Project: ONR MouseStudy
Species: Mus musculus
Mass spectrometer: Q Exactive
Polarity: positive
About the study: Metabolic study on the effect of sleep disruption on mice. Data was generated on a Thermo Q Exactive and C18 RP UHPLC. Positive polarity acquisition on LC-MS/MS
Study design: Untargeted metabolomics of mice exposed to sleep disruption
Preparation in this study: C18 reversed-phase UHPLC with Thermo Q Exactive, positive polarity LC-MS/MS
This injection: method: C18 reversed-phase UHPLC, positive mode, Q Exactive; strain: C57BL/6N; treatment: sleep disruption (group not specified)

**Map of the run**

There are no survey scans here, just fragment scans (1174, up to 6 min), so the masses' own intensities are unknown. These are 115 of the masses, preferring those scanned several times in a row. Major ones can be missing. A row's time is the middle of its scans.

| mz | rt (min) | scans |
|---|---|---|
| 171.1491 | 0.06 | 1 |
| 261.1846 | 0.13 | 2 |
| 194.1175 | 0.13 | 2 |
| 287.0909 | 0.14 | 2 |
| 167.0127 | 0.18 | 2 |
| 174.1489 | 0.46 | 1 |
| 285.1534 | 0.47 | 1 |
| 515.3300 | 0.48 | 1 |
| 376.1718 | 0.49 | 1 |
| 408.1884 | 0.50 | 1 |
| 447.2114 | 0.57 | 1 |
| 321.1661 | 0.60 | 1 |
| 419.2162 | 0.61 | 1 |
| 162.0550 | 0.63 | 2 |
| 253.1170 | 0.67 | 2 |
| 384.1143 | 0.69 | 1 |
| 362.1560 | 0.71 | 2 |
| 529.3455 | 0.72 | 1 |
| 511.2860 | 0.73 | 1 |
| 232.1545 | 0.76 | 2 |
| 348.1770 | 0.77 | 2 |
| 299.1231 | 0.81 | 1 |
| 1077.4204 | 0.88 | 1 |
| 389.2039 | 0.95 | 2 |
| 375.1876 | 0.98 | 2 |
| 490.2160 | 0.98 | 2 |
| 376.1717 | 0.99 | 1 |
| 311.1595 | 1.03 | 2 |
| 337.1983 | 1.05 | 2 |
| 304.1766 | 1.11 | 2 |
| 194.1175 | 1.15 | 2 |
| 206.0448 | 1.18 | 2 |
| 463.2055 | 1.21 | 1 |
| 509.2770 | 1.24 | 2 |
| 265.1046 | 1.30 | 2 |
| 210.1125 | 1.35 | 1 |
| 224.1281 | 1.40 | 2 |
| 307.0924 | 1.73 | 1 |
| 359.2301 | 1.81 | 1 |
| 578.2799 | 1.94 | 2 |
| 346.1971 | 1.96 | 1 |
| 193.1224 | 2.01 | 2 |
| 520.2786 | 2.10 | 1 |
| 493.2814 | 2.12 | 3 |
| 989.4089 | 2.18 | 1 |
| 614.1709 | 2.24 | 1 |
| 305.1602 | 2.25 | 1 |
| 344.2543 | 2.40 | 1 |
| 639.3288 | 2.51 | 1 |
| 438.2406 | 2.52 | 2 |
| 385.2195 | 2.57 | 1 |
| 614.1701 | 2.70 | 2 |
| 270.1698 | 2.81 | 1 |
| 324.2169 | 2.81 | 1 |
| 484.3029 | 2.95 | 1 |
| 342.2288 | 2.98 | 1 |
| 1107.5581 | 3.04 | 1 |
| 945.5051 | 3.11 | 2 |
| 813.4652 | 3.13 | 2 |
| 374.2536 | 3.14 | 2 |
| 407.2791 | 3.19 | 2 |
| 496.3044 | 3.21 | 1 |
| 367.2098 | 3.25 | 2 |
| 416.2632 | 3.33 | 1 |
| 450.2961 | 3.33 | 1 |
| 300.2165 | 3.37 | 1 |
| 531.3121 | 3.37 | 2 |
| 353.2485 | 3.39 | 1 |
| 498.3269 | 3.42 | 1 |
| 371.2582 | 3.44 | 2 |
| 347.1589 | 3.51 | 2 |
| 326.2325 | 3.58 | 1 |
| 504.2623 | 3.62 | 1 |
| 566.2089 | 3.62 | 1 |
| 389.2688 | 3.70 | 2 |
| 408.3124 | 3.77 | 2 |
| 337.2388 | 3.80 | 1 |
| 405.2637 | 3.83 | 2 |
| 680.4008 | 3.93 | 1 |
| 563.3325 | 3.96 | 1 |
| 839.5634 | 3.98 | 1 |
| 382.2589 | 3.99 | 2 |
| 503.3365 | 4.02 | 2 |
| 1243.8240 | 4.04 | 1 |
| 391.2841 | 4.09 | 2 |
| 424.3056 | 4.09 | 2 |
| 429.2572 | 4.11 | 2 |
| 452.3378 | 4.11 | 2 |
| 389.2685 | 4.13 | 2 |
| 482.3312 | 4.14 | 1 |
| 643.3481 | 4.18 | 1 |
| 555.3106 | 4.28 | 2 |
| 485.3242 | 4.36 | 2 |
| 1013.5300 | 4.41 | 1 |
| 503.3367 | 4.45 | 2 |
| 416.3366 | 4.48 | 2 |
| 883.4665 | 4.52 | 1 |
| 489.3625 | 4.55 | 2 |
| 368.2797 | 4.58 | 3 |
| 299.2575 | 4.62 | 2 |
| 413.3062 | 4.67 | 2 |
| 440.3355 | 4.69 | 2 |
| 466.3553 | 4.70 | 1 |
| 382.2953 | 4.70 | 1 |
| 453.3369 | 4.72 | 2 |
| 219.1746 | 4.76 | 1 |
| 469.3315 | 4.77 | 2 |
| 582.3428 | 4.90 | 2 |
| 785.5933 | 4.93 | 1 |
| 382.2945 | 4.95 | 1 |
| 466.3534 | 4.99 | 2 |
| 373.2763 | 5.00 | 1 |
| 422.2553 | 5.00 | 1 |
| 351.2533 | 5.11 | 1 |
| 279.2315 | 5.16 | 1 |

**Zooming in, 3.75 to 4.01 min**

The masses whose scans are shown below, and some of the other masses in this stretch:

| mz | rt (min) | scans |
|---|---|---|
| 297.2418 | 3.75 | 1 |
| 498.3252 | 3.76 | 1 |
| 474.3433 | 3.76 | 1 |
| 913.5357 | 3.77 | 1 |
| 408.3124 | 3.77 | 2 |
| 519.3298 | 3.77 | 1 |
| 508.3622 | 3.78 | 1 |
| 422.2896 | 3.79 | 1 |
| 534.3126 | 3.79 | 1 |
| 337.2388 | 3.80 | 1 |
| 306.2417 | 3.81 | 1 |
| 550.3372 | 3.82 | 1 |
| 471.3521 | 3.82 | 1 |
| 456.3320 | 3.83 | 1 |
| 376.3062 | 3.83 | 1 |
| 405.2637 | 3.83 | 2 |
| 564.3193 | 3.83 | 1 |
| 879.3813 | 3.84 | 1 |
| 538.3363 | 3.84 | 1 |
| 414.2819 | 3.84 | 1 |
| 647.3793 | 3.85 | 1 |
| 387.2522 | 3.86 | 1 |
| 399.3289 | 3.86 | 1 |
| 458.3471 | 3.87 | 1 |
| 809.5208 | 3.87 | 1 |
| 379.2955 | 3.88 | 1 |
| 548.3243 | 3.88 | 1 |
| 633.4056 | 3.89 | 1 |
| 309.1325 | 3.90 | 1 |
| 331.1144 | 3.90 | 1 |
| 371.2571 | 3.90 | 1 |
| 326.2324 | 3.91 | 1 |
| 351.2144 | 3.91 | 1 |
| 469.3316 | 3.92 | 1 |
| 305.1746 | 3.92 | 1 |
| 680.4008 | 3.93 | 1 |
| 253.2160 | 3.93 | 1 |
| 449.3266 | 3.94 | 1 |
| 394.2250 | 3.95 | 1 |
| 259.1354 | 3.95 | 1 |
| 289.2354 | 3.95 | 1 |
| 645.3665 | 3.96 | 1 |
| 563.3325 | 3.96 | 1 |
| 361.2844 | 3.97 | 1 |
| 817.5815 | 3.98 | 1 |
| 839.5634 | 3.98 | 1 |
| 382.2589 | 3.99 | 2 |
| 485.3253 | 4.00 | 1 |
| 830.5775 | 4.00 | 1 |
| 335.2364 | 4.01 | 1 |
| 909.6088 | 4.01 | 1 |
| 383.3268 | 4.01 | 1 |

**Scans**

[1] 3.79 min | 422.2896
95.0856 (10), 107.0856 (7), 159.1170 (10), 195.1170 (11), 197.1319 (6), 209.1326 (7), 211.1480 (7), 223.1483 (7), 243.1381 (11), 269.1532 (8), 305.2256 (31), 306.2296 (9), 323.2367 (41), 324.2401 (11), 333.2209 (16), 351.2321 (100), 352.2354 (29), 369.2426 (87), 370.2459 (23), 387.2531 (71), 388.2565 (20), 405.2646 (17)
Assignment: [M+NH4]+ of C24H36O5; a weak lead is 3a-7,12-diketo-cholanic-acid, CC(CCC(=O)O)C1CCC2C3C(=O)CC4CC(O)CCC4(C)C3CC(=O)C12C or something close to it. Likely class: Steroids and steroid derivatives.
Peak formulas, by exact mass:
  405.2646 C24H37O5+
  387.2531 C24H35O4+
  369.2426 C24H33O3+
  351.2321 C24H31O2+
  333.2209 C24H29O+
  323.2367 C23H31O+
  305.2256 C23H29+
  223.1483 C17H19+
  211.1480 C16H19+
  209.1326 C16H17+
  197.1319 C15H17+
  195.1170 C15H15+
  159.1170 C12H15+
  107.0856 C8H11+
  95.0856 C7H11+
Structure candidates for C24H36O5 [M+NH4]+, most likely first:
  0.34 3a-7,12-diketo-cholanic-acid, CC(CCC(=O)O)C1CCC2C3C(=O)CC4CC(O)CCC4(C)C3CC(=O)C12C
  0.05 3alpha-Hydroxy-1,7-dioxo-5beta-cholan-24-oic Acid, CC(CCC(=O)O)C1CCC2C3C(=O)CC4CC(O)CC(=O)C4(C)C3CCC12C
  0.03 CC(CCC(=O)O)C1CCC2C3CC(=O)C4CC(=O)CCC4(C)C3CC(O)C12C
  0.58 none of these

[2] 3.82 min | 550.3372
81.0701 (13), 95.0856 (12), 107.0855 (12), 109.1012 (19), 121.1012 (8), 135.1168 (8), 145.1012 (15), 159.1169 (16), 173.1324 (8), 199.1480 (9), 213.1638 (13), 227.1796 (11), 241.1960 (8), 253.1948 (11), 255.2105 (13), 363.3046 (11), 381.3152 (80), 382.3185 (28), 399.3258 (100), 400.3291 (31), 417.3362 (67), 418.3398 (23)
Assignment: C27H52NO8S+; most likely C27H48O8S as [M+NH4]+. No structure assigned.

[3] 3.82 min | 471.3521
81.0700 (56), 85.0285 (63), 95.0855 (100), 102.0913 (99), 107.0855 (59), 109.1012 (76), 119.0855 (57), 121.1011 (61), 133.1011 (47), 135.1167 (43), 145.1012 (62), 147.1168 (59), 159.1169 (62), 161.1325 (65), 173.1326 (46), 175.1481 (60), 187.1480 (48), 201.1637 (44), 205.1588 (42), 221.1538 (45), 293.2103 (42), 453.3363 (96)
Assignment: Best ion formula, uncertain: C24H47N4O5+. The call may need more than this one scan.
Peak formulas, by exact mass:
  293.2103 C18H29O3+
  221.1538 C14H21O2+
  205.1588 C14H21O+
  201.1637 C15H21+
  187.1480 C14H19+
  175.1481 C13H19+
  173.1326 C13H17+
  161.1325 C12H17+
  159.1169 C12H15+
  147.1168 C11H15+
  145.1012 C11H13+
  135.1167 C10H15+
  133.1011 C10H13+
  119.0855 C9H11+
  109.1012 C8H13+
  107.0855 C8H11+
  102.0913 C5H12NO+
  95.0855 C7H11+
  85.0285 C4H5O2+
  81.0700 C6H9+
Structure candidates for C24H46N4O5 [M+H]+, most likely first:
  0.33 NCCCCCCNC(=O)CCCCC(=O)NCCCCCCNC(=O)CCCCC(=O)O
  0.67 none of these

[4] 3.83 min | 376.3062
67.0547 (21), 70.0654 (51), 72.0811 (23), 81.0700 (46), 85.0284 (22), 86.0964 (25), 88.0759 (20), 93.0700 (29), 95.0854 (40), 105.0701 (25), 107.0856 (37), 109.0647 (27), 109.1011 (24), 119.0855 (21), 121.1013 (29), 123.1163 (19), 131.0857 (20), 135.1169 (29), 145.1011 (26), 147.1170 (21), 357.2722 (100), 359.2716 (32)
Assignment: Best ion formula, uncertain: C20H42NO5+. A better scan would help confirm this.
Peak formulas, by exact mass:
  147.1170 C11H15+
  145.1011 C11H13+
  135.1169 C10H15+
  131.0857 C10H11+
  123.1163 C9H15+
  119.0855 C9H11+
  109.1011 C8H13+
  109.0647 C7H9O+
  107.0856 C8H11+
  105.0701 C8H9+
  95.0854 C7H11+
  93.0700 C7H9+
  88.0759 C4H10NO+
  86.0964 C5H12N+
  85.0284 C4H5O2+
  81.0700 C6H9+
  72.0811 C4H10N+
  70.0654 C4H8N+
  67.0547 C5H7+

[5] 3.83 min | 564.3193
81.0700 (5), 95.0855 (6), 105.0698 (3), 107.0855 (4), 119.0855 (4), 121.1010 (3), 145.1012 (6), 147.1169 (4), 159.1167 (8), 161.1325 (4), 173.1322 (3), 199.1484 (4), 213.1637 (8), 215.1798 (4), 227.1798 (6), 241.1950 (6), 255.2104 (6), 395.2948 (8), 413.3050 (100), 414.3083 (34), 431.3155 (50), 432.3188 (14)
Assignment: C27H50NO9S+; most likely C27H46O9S as [M+NH4]+. No structure assigned.

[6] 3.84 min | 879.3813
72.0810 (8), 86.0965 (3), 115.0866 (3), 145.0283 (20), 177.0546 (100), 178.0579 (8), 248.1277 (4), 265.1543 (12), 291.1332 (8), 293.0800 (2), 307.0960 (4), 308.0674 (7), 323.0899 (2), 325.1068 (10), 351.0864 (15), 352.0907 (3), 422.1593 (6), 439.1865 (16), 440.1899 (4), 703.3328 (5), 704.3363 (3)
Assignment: C48H55N4O12+; most likely C48H54N4O12 as [M+H]+. No structure assigned.
Peak formulas, by exact mass:
  703.3328 C38H47N4O9+
  439.1865 C24H27N2O6+
  422.1593 C24H24NO6+
  308.0674 C16H10N3O4+
  307.0960 C19H15O4+
  291.1332 C15H19N2O4+
  265.1543 C14H21N2O3+
  177.0546 C10H9O3+
  145.0283 C9H5O2+
  72.0810 C4H10N+

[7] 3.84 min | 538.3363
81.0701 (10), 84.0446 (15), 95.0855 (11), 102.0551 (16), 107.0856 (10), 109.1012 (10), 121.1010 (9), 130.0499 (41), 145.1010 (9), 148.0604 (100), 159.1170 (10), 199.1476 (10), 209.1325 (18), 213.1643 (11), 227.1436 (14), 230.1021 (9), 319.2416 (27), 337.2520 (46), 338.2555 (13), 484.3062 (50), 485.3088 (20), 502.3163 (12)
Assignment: Glu-CA, CC(CCC(=O)NC(CCC(=O)O)C(=O)O)C1CCC2C3C(O)CC4CC(O)CCC4(C)C3CC(O)C12C or a close isomer (C29H47NO8, [M+H]+). Likely class: Steroids and steroid derivatives.
Peak formulas, by exact mass:
  502.3163 C29H44NO6+
  484.3062 C29H42NO5+
  230.1021 C10H16NO5+
  227.1436 C16H19O+
  213.1643 C16H21+
  209.1325 C16H17+
  199.1476 C15H19+
  159.1170 C12H15+
  148.0604 C5H10NO4+
  145.1010 C11H13+
  130.0499 C5H8NO3+
  109.1012 C8H13+
  107.0856 C8H11+
  102.0551 C4H8NO2+
  95.0855 C7H11+
  84.0446 C4H6NO+
  81.0701 C6H9+
Structure candidates for C29H47NO8 [M+H]+, most likely first:
  0.37 Glu-CA, CC(CCC(=O)NC(CCC(=O)O)C(=O)O)C1CCC2C3C(O)CC4CC(O)CCC4(C)C3CC(O)C12C
  0.63 none of these

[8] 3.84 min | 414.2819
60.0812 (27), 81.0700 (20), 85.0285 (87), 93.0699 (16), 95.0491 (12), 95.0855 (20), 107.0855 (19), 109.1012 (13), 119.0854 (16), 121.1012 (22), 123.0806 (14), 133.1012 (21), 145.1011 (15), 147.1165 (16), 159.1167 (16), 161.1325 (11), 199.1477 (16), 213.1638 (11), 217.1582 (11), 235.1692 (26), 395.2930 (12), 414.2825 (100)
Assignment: C22H40NO6+; most likely C22H39NO6 as [M+H]+. No structure assigned.
Peak formulas, by exact mass:
  414.2825 C22H40NO6+ precursor
  235.1692 C15H23O2+
  217.1582 C15H21O+
  213.1638 C16H21+
  199.1477 C15H19+
  161.1325 C12H17+
  159.1167 C12H15+
  147.1165 C11H15+
  145.1011 C11H13+
  133.1012 C10H13+
  123.0806 C8H11O+
  119.0854 C9H11+
  109.1012 C8H13+
  107.0855 C8H11+
  95.0855 C7H11+
  95.0491 C6H7O+
  93.0699 C7H9+
  85.0285 C4H5O2+
  81.0700 C6H9+
  60.0812 C3H10N+

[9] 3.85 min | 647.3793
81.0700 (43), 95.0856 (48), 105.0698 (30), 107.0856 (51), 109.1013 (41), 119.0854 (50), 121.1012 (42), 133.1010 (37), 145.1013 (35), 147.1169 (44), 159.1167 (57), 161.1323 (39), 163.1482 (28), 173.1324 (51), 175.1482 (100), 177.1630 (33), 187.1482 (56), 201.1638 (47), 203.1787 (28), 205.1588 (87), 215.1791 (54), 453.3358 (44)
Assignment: Low-mass fragments fit 173.1324 C13H17+, 163.1482 C12H19+, 161.1323 C12H17+, 159.1167 C12H15+, 147.1169 C11H15+, 145.1013 C11H13+, 133.1010 C10H13+, 119.0854 C9H11+, 109.1013 C8H13+, 107.0856 C8H11+, 105.0698 C8H9+, 95.0856 C7H11+, 81.0700 C6H9+.

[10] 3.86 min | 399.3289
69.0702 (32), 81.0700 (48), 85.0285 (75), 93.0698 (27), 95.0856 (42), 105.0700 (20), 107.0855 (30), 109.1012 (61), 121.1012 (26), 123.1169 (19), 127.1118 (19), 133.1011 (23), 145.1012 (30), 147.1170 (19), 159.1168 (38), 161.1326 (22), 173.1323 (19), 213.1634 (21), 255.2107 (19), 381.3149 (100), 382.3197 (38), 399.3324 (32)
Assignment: Low-mass fragments fit 173.1323 C13H17+, 161.1326 C12H17+, 159.1168 C12H15+, 147.1170 C11H15+, 145.1012 C11H13+, 133.1011 C10H13+, 123.1169 C9H15+, 109.1012 C8H13+, 107.0855 C8H11+, 105.0700 C8H9+, 95.0856 C7H11+, 93.0698 C7H9+, 85.0285 C4H5O2+, 81.0700 C6H9+, 69.0702 C5H9+.

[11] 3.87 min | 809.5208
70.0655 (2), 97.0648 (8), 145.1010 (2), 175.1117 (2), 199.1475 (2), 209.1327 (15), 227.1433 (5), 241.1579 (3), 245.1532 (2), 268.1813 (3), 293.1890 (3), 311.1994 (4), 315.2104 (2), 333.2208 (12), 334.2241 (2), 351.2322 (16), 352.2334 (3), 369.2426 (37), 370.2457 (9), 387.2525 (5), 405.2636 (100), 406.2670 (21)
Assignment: Composition C48H73O10+; not identified further.
Peak formulas, by exact mass:
  405.2636 C24H37O5+
  387.2525 C24H35O4+
  369.2426 C24H33O3+
  351.2322 C24H31O2+
  333.2208 C24H29O+
  227.1433 C16H19O+
  209.1327 C16H17+
  97.0648 C6H9O+

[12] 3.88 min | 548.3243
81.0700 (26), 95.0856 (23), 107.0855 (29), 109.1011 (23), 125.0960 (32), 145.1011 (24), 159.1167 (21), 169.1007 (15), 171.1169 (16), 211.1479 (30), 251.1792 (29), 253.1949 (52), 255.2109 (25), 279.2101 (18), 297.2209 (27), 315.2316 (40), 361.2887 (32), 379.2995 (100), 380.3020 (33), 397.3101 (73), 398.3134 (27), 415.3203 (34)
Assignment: Best ion formula, uncertain: C27H50NO8S+.
Peak formulas, by exact mass:
  297.2209 C21H29O+
  279.2101 C21H27+
  255.2109 C19H27+
  253.1949 C19H25+
  251.1792 C19H23+
  211.1479 C16H19+
  171.1169 C13H15+
  169.1007 C13H13+
  159.1167 C12H15+
  145.1011 C11H13+
  125.0960 C8H13O+
  109.1011 C8H13+
  107.0855 C8H11+
  95.0856 C7H11+
  81.0700 C6H9+

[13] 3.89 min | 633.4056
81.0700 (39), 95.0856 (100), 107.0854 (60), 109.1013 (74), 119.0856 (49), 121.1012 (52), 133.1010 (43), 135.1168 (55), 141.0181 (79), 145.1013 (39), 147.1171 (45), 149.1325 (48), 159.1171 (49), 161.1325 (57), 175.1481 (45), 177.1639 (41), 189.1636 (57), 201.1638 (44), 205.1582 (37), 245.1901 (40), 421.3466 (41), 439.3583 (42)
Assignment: Low-mass fragments fit 161.1325 C12H17+, 159.1171 C12H15+, 149.1325 C11H17+, 147.1171 C11H15+, 145.1013 C11H13+, 135.1168 C10H15+, 133.1010 C10H13+, 119.0856 C9H11+, 109.1013 C8H13+, 107.0854 C8H11+, 95.0856 C7H11+, 81.0700 C6H9+.

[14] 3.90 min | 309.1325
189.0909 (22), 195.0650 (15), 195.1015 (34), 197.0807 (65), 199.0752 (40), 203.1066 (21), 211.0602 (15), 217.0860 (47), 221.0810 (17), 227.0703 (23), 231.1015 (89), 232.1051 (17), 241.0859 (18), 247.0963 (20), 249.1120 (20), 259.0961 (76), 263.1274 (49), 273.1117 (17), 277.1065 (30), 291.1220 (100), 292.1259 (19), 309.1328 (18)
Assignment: Level 4: C16H20O6 | [M+H]+.
Peak formulas, by exact mass:
  309.1328 C16H21O6+ precursor
  291.1220 C16H19O5+
  277.1065 C15H17O5+
  273.1117 C16H17O4+
  263.1274 C15H19O4+
  259.0961 C15H15O4+
  249.1120 C14H17O4+
  247.0963 C14H15O4+
  241.0859 C15H13O3+
  231.1015 C14H15O3+
  227.0703 C14H11O3+
  221.0810 C12H13O4+
  217.0860 C13H13O3+
  211.0602 C10H11O5+
  203.1066 C13H15O2+
  199.0752 C13H11O2+
  197.0807 C10H13O4+
  195.1015 C11H15O3+
  195.0650 C10H11O4+
  189.0909 C12H13O2+

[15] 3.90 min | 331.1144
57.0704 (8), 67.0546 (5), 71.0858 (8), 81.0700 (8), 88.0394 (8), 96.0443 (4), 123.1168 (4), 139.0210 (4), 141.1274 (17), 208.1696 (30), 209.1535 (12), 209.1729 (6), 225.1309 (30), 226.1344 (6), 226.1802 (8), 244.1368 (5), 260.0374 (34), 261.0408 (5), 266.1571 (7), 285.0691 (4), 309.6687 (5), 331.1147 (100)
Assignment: Comes out with scan 14, and the two masses fit one molecule, C16H20O6, as [M+H]+ there and [M+Na]+ here. That would make the ion C16H20NaO6+.

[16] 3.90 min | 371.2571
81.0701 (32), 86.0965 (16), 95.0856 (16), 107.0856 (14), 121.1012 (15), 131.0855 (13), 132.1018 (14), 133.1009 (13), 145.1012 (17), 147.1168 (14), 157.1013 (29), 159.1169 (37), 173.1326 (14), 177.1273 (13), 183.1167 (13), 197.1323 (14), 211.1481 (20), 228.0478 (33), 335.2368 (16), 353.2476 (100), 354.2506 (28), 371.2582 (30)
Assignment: Losses from the precursor: H2O to 353.2476, 2 H2O to 335.2368. Low-mass fragments fit 173.1326 C13H17+, 159.1169 C12H15+, 157.1013 C12H13+, 147.1168 C11H15+, 145.1012 C11H13+, 133.1009 C10H13+, 131.0855 C10H11+, 107.0856 C8H11+, 95.0856 C7H11+, 86.0965 C5H12N+, 81.0701 C6H9+.

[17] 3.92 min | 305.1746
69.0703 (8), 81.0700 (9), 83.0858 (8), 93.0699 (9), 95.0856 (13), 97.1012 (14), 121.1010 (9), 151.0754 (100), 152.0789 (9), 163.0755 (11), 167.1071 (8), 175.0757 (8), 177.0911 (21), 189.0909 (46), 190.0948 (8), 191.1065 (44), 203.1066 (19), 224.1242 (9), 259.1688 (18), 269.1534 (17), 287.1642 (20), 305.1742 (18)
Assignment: Composition C18H25O4+; not identified further.
Peak formulas, by exact mass:
  305.1742 C18H25O4+ precursor
  287.1642 C18H23O3+
  269.1534 C18H21O2+
  259.1688 C17H23O2+
  203.1066 C13H15O2+
  191.1065 C12H15O2+
  189.0909 C12H13O2+
  177.0911 C11H13O2+
  175.0757 C11H11O2+
  167.1071 C10H15O2+
  163.0755 C10H11O2+
  151.0754 C9H11O2+
  97.1012 C7H13+
  95.0856 C7H11+
  93.0699 C7H9+
  83.0858 C6H11+
  81.0700 C6H9+
  69.0703 C5H9+

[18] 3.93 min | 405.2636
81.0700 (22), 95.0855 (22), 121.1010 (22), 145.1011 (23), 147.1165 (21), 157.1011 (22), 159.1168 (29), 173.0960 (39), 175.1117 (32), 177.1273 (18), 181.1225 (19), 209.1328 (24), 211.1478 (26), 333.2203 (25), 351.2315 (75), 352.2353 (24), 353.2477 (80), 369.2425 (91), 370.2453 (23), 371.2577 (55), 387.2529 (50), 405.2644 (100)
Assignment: Appears at about the same time as scan 1, and together they fit one molecule, C24H36O5, as [M+NH4]+ there and [M+H]+ here. That would make the ion C24H37O5+.
Peak formulas, by exact mass:
  405.2644 C24H37O5+ precursor
  387.2529 C24H35O4+
  369.2425 C24H33O3+
  351.2315 C24H31O2+
  211.1478 C16H19+
  209.1328 C16H17+
  177.1273 C12H17O+
  175.1117 C12H15O+
  173.0960 C12H13O+
  159.1168 C12H15+
  157.1011 C12H13+
  147.1165 C11H15+
  145.1011 C11H13+
  95.0855 C7H11+
  81.0700 C6H9+

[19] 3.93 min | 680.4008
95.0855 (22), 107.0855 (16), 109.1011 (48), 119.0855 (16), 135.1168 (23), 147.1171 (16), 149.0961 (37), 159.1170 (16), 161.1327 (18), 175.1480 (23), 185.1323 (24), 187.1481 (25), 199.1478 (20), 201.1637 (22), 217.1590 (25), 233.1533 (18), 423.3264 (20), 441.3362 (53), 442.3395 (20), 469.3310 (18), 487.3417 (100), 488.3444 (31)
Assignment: C36H58NO11+; most likely C36H54O11 as [M+NH4]+. No structure assigned.
Peak formulas, by exact mass:
  487.3417 C30H47O5+
  469.3310 C30H45O4+
  441.3362 C29H45O3+
  423.3264 C29H43O2+
  233.1533 C15H21O2+
  217.1590 C15H21O+
  201.1637 C15H21+
  199.1478 C15H19+
  187.1481 C14H19+
  185.1323 C14H17+
  175.1480 C13H19+
  161.1327 C12H17+
  159.1170 C12H15+
  149.0961 C10H13O+
  147.1171 C11H15+
  135.1168 C10H15+
  119.0855 C9H11+
  109.1011 C8H13+
  107.0855 C8H11+
  95.0855 C7H11+

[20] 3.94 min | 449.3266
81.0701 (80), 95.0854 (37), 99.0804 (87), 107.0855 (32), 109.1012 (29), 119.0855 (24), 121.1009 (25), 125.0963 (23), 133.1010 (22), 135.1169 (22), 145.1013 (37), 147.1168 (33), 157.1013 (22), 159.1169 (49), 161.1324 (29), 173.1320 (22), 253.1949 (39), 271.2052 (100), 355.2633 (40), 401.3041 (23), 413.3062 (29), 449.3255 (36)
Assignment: Composition C27H45O5+; not identified further.
Peak formulas, by exact mass:
  449.3255 C27H45O5+ precursor
  413.3062 C27H41O3+
  401.3041 C26H41O3+
  355.2633 C24H35O2+
  271.2052 C19H27O+
  173.1320 C13H17+
  161.1324 C12H17+
  159.1169 C12H15+
  157.1013 C12H13+
  147.1168 C11H15+
  145.1013 C11H13+
  135.1169 C10H15+
  133.1010 C10H13+
  125.0963 C8H13O+
  119.0855 C9H11+
  109.1012 C8H13+
  107.0855 C8H11+
  99.0804 C6H11O+
  95.0854 C7H11+
  81.0701 C6H9+

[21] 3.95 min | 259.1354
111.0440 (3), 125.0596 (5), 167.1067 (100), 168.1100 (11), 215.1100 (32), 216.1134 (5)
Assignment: Candidate ion formulas, none certain: C13H23O3S+ 0.79. Assuming C13H23O3S+: assigned product ions: 215.1100 C11H19O2S+, 167.1067 C10H15O2+, 125.0596 C7H9O2+.

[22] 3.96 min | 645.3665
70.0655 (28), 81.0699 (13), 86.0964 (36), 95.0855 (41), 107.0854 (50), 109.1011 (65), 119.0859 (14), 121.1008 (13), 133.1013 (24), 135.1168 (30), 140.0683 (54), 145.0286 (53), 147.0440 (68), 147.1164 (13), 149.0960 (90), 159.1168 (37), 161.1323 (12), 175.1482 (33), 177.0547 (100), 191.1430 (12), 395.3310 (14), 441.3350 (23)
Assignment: Comes out with scan 19, and the two masses fit one molecule, C36H54O11, as [M+NH4]+ there and [M+H-H2O]+ here. Going by this scan only: Low-mass fragments fit 161.1323 C12H17+, 159.1168 C12H15+, 147.1164 C11H15+, 135.1168 C10H15+, 133.1013 C10H13+, 119.0859 C9H11+, 109.1011 C8H13+, 107.0854 C8H11+, 95.0855 C7H11+, 86.0964 C5H12N+, 81.0699 C6H9+, 70.0655 C4H8N+.

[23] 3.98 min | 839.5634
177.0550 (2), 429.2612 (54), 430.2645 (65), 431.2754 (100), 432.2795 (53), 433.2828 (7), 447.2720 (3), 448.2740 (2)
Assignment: Composition C48H80NaO10+; not identified further.

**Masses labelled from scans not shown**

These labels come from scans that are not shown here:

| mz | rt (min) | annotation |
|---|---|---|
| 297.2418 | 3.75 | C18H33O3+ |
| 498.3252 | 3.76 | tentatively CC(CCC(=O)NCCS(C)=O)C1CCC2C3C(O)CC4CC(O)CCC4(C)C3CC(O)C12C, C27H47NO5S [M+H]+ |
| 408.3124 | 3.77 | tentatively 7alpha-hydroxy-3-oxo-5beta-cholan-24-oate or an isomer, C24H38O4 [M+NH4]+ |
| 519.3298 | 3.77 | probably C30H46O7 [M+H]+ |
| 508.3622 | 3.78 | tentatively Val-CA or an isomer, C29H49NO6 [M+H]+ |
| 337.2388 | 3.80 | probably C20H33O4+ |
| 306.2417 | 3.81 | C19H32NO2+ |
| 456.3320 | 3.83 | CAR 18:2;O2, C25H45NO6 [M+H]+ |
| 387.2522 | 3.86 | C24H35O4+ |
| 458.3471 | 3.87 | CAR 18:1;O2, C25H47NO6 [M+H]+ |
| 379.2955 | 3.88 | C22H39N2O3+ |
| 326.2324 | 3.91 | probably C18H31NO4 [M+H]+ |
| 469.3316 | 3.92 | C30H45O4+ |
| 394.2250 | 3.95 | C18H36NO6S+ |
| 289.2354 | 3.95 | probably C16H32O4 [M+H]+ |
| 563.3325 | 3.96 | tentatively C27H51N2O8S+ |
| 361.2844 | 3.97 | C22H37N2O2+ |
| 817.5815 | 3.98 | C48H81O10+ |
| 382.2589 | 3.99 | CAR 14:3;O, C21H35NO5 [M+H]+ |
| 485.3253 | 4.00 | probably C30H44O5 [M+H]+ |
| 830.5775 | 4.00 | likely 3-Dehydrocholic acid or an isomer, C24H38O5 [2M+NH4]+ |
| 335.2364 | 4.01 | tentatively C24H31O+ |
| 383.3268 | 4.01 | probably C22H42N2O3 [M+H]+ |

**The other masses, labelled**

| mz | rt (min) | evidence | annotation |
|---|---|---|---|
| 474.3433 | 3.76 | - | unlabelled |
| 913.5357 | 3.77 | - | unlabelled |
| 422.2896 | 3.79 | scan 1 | tentatively 3a-7,12-diketo-cholanic-acid or an isomer, C24H36O5 [M+NH4]+ |
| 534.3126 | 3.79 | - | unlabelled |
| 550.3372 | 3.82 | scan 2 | probably C27H48O8S [M+NH4]+ |
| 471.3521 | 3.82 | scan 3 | tentatively C24H47N4O5+ |
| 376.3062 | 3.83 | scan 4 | tentatively C20H42NO5+ |
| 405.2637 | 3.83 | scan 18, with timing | probably [M+H]+ of the molecule that gives 422.2896 (tentatively 3a-7,12-diketo-cholanic-acid or an isomer) |
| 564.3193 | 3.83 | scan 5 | probably C27H46O9S [M+NH4]+ |
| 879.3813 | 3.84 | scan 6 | probably C48H54N4O12 [M+H]+ |
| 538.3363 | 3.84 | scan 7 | Glu-CA or an isomer, C29H47NO8 [M+H]+ |
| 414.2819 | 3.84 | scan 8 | probably C22H39NO6 [M+H]+ |
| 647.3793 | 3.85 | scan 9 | unlabelled |
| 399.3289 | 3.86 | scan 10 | unlabelled |
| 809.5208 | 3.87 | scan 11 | C48H73O10+ |
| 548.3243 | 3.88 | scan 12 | tentatively C27H50NO8S+ |
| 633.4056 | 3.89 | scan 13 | unlabelled |
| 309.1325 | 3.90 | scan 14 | probably C16H20O6 [M+H]+ |
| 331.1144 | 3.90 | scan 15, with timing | probably [M+Na]+ of the molecule that gives 309.1325 (C16H20O6) |
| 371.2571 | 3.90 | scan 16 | unlabelled |
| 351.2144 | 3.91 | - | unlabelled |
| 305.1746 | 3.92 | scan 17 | C18H25O4+ |
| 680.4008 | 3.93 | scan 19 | probably C36H54O11 [M+NH4]+ |
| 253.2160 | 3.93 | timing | probably [M+H-2H2O]+ of the molecule that gives 289.2354 (C16H32O4) |
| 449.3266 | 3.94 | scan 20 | C27H45O5+ |
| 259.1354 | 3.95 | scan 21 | unlabelled |
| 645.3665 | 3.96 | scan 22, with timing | probably [M+H-H2O]+ of the molecule that gives 680.4008 (C36H54O11) |
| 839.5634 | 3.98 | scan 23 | C48H80NaO10+ |
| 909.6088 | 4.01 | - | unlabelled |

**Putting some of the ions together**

- At 3.79 min, 2 masses probably come from one molecule, tentatively 3a-7,12-diketo-cholanic-acid or an isomer (C24H36O5): 422.2896 [M+NH4]+ and 405.2637 [M+H]+.
- At 3.90 min, 2 masses probably come from one molecule, C16H20O6: 309.1325 [M+H]+ and 331.1144 [M+Na]+.
- At 3.93 min, 2 masses probably come from one molecule, C36H54O11: 680.4008 [M+NH4]+ and 645.3665 [M+H-H2O]+.
- At 3.95 min, 2 masses probably come from one molecule, C16H32O4: 289.2354 [M+H]+ and 253.2160 [M+H-2H2O]+.